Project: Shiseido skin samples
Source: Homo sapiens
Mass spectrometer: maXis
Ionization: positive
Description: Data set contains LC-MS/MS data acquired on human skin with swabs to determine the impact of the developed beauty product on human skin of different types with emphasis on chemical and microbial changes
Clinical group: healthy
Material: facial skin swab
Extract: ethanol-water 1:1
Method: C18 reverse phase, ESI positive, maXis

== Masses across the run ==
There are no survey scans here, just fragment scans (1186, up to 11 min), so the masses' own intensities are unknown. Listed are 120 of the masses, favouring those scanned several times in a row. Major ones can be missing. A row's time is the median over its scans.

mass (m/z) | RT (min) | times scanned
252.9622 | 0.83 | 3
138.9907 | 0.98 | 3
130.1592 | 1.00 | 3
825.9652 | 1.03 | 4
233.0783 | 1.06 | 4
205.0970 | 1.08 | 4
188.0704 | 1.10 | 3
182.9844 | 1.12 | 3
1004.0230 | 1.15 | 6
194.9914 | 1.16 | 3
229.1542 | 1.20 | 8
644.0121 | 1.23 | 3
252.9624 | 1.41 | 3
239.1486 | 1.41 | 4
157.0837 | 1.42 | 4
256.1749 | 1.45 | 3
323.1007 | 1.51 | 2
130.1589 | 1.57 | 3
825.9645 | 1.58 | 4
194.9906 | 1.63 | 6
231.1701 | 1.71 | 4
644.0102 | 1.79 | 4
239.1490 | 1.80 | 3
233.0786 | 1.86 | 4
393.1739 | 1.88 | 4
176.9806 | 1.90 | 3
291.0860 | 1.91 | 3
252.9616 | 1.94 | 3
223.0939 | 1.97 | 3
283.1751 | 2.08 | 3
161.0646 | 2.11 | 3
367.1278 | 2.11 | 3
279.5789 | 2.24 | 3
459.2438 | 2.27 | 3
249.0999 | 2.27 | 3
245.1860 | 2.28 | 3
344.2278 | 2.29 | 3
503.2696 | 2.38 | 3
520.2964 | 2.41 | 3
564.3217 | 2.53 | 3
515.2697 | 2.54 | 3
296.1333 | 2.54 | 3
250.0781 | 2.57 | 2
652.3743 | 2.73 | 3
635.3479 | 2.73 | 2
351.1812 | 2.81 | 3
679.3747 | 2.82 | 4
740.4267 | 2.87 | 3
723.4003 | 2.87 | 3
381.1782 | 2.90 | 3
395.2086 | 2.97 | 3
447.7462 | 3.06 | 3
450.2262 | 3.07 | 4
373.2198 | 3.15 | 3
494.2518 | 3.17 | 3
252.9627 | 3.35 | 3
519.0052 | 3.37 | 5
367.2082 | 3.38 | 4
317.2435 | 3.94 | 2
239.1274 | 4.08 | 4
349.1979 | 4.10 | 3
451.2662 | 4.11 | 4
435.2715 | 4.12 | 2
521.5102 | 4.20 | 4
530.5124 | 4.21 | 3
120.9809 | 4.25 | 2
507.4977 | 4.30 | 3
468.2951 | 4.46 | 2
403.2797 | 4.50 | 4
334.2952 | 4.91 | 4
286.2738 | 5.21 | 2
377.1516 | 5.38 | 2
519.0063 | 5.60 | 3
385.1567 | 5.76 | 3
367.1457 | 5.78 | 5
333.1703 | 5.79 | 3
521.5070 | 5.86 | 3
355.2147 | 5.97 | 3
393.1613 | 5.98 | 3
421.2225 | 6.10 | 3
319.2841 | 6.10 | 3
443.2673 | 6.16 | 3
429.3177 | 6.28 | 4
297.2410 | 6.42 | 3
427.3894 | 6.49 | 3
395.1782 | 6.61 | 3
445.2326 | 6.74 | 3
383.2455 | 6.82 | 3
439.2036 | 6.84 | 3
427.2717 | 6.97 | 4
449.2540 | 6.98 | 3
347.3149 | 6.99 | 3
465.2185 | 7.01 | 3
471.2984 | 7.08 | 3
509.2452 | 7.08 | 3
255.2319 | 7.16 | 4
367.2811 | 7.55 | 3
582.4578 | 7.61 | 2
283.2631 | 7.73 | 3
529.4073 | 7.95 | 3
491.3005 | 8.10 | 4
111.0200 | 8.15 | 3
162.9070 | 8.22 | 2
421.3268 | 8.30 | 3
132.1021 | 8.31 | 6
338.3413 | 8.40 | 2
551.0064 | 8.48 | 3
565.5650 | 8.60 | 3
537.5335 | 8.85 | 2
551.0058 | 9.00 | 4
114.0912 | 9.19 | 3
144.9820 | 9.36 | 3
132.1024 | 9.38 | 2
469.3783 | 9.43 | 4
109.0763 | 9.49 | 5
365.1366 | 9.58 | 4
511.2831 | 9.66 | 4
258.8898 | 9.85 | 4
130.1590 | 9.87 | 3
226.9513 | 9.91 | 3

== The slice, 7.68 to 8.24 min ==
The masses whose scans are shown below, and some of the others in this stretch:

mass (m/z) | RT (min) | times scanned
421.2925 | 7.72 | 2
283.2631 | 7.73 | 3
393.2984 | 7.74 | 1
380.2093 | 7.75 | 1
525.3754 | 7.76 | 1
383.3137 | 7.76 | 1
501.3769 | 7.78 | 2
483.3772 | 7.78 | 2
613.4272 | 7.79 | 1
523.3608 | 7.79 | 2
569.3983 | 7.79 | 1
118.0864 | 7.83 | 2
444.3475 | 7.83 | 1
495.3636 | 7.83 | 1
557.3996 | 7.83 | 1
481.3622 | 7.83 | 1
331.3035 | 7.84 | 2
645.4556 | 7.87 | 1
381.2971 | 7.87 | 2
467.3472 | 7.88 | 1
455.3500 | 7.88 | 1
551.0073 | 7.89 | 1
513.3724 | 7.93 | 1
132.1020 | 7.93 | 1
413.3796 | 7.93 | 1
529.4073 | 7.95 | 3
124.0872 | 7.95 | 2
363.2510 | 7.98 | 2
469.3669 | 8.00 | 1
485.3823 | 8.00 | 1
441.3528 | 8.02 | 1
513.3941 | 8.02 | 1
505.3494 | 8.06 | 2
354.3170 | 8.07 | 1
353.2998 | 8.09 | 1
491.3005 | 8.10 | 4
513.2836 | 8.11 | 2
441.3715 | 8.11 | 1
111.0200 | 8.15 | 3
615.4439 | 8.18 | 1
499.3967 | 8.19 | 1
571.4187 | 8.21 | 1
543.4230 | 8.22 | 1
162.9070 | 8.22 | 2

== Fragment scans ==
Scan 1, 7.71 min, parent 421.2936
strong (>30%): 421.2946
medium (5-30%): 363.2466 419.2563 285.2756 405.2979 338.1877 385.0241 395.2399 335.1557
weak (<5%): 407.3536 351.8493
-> Composition C23H42NaO5+; not identified further. Another ion of the same compound would help confirm this.

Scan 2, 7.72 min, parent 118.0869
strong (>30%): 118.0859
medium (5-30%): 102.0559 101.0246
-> Best ion formula, uncertain: C5H12NO2+. This scan alone may not settle the call. Confidence 0.84.
Annotated peaks: 102.0559 = C4H8NO2+ | 118.0859 = C5H12NO2+ (precursor)

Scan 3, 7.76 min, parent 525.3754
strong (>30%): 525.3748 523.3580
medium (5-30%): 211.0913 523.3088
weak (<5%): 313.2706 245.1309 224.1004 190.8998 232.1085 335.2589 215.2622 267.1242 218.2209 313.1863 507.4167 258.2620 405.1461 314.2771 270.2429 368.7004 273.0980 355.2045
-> Likely formula C28H54O7 ([M+Na]+, ion C28H54NaO7+).

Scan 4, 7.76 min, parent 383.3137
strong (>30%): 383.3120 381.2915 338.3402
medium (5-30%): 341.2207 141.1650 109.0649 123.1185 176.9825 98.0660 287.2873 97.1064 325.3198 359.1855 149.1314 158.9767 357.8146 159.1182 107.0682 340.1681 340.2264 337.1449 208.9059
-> Fragments with one fitting formula: 141.1650 C10H21+, 123.1185 C9H15+.

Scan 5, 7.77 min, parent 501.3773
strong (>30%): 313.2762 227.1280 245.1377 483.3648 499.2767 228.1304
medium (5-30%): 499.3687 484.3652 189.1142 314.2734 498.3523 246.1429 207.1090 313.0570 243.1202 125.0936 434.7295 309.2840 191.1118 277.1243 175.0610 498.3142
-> Best ion formula, uncertain: C28H53O7+.
Annotated peaks: 175.0610 = C7H11O5+ | 189.1142 = C9H17O4+ | 227.1280 = C12H19O4+ | 243.1202 = C12H19O5+ | 245.1377 = C12H21O5+ | 313.2762 = C19H37O3+ | 483.3648 = C28H51O6+

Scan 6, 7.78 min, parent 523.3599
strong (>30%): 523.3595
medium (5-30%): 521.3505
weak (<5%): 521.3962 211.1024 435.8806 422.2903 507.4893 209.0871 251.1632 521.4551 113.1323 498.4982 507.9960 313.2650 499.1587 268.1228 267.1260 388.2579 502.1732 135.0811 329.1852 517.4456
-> Composition C28H52NaO7+; not identified further. Another ion of the same compound would help confirm this.

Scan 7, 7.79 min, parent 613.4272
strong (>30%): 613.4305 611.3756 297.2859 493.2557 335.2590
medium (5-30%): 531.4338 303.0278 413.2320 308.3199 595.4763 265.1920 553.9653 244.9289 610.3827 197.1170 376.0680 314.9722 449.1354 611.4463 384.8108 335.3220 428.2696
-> Best ion formula, uncertain: C32H62NaO9+. Another ion of the same compound would help confirm this. Some main peaks are unassigned, so the spectrum may be mixed.

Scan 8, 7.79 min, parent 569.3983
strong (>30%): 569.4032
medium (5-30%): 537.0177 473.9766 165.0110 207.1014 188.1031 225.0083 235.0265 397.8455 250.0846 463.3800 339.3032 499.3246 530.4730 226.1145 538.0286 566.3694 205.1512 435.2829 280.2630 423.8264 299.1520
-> Best ion formula, uncertain: C30H58NaO8+. Another ion of the same compound would help confirm this.

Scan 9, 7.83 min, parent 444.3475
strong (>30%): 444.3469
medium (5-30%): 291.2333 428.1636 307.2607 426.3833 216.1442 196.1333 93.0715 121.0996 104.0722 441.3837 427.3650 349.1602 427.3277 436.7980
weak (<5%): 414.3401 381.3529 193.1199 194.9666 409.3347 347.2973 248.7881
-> Best ion formula, uncertain: C28H46NO3+. This scan alone may not settle the call.

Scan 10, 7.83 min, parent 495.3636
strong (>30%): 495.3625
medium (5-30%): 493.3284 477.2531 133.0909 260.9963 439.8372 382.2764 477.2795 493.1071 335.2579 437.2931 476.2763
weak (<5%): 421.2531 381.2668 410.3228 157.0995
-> Composition C27H52NaO6+; not identified further. Another ion of the same compound would help confirm this.

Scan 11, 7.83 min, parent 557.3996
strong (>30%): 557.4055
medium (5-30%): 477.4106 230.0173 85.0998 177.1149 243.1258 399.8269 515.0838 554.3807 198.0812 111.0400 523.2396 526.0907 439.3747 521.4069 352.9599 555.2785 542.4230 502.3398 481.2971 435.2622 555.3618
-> Best ion formula, uncertain: C29H58NaO8+. Another ion of the same compound would help confirm this.

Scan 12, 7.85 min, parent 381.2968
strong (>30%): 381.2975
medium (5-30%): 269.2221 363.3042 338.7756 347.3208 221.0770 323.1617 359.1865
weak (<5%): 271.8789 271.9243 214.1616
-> Best ion formula, uncertain: C21H42NaO4+. Another ion of the same compound would help confirm this.

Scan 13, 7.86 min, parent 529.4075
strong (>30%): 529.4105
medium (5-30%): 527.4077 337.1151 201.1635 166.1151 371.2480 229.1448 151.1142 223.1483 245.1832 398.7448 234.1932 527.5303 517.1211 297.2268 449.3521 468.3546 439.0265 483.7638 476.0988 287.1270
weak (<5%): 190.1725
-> Best ion formula, uncertain: C28H58NaO7+. Another ion of the same compound would help confirm this.

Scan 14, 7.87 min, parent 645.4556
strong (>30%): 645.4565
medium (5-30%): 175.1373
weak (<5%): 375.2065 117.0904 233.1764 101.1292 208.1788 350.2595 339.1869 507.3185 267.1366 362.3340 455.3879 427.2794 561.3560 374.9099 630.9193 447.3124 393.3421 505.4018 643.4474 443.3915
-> Best ion formula, uncertain: C33H66NaO10+. Another ion of the same compound would help confirm this.

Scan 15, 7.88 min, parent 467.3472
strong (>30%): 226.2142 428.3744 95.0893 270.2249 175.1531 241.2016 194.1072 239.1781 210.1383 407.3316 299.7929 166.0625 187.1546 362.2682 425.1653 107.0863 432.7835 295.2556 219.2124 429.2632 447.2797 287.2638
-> Best ion formula, uncertain: C31H47O3+. This scan alone may not settle the call. Some main peaks are unassigned, so the spectrum may be mixed.

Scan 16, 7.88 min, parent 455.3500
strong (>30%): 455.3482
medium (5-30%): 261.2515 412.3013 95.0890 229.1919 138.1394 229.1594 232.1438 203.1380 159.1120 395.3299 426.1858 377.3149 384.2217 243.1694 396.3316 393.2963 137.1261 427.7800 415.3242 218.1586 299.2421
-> Best ion formula, uncertain: C30H47O3+. This scan alone may not settle the call.

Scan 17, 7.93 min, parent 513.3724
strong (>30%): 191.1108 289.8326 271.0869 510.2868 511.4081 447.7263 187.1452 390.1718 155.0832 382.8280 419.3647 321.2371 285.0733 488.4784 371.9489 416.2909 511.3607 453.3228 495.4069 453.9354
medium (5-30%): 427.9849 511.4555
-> Best ion formula, uncertain: C27H54NaO7+. Another ion of the same compound would help confirm this.

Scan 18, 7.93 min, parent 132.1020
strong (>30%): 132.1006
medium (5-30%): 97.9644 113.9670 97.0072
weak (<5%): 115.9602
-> Composition C6H14NO2+; not identified further.

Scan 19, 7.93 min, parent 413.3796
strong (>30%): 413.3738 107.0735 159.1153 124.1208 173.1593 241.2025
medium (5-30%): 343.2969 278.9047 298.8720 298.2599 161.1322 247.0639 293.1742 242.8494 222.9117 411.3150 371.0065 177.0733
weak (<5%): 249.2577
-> Best ion formula, uncertain: C29H49O+. This scan alone may not settle the call. Some main peaks are unassigned, so the spectrum may be mixed.

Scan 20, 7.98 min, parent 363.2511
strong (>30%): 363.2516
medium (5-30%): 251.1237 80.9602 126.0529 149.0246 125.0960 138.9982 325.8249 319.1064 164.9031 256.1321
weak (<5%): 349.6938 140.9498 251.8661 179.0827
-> Best ion formula, uncertain: C22H35O4+. This scan alone may not settle the call.

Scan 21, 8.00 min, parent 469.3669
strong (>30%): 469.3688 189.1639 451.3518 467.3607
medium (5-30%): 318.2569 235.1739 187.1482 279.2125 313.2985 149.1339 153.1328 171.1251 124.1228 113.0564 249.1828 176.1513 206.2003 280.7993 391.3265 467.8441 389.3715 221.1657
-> Best ion formula, uncertain: C31H49O3+. Some main peaks are unassigned, so the spectrum may be mixed.

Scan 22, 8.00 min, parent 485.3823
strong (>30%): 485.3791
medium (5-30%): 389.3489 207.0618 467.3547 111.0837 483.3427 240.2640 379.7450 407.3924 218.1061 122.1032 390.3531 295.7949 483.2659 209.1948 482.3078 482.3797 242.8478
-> Best ion formula, uncertain: C26H54NaO6+. Another ion of the same compound would help confirm this.

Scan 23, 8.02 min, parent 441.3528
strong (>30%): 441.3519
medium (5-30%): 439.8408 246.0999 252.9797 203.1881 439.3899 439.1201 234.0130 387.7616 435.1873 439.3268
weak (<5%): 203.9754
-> Best ion formula, uncertain: C24H50NaO5+. Another ion of the same compound would help confirm this.

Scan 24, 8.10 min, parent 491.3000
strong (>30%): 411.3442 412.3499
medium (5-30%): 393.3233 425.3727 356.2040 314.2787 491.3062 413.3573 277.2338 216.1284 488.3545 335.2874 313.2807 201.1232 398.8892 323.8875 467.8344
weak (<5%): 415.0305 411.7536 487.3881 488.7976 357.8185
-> Losses from the precursor: SO3 to 411.3442, H3PO4 to 393.3233.

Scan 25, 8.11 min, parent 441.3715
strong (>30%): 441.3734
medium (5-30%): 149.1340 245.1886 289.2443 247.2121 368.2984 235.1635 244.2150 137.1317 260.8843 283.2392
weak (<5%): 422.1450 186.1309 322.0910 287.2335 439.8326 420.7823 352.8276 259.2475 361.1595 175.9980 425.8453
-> Best ion formula, uncertain: C30H49O2+.

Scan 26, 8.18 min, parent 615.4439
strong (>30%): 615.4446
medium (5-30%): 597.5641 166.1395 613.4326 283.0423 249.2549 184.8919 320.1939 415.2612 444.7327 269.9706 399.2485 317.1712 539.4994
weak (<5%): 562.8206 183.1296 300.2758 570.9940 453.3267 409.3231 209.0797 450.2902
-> Composition C32H64NaO9+; not identified further. Another ion of the same compound would help confirm this.

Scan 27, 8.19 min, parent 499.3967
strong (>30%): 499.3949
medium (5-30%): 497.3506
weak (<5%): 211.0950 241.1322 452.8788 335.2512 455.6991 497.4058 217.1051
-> Composition C27H56NaO6+; not identified further. Another ion of the same compound would help confirm this.

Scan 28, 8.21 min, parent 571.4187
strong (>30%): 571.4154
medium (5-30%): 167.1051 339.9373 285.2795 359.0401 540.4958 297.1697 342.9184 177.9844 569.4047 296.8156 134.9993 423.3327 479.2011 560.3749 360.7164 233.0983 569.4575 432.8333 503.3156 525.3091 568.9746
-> Composition C30H60NaO8+; not identified further. Another ion of the same compound would help confirm this.

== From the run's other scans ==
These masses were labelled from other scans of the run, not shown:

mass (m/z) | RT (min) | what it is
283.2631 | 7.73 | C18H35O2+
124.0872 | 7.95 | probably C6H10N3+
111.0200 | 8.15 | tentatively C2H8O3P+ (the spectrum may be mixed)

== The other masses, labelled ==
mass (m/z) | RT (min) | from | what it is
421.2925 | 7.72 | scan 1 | probably C23H42NaO5+
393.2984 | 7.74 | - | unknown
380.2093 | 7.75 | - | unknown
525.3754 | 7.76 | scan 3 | probably C28H54O7 [M+Na]+
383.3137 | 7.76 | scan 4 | unknown
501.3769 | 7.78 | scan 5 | tentatively C28H53O7+
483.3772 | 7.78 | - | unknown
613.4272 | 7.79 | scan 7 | tentatively C32H62NaO9+ (the spectrum may be mixed)
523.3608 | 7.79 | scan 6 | probably C28H52NaO7+
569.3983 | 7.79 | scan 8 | tentatively C30H58NaO8+
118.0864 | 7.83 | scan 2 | tentatively C5H12NO2+
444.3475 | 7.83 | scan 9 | tentatively C28H46NO3+
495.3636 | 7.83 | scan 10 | probably C27H52NaO6+
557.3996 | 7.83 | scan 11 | tentatively C29H58NaO8+
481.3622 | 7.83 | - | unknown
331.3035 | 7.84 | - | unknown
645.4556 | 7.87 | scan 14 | tentatively C33H66NaO10+
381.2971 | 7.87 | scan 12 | tentatively C21H42NaO4+
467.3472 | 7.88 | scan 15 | tentatively C31H47O3+ (the spectrum may be mixed)
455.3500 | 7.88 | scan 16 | tentatively C30H47O3+
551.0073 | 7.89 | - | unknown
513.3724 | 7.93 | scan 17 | tentatively C27H54NaO7+
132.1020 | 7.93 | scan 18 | probably C6H14NO2+
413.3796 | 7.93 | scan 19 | tentatively C29H49O+ (the spectrum may be mixed)
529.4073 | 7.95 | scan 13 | tentatively C28H58NaO7+
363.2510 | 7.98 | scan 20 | tentatively C22H35O4+
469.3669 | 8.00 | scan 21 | tentatively C31H49O3+ (the spectrum may be mixed)
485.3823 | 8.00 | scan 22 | tentatively C26H54NaO6+
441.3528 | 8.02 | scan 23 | tentatively C24H50NaO5+
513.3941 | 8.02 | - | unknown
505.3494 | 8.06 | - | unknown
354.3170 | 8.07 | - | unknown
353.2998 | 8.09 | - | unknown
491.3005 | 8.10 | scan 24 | unknown
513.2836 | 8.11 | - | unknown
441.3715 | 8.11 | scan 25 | tentatively C30H49O2+
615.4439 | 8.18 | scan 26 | probably C32H64NaO9+
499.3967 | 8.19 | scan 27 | probably C27H56NaO6+
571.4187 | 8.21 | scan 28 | probably C30H60NaO8+
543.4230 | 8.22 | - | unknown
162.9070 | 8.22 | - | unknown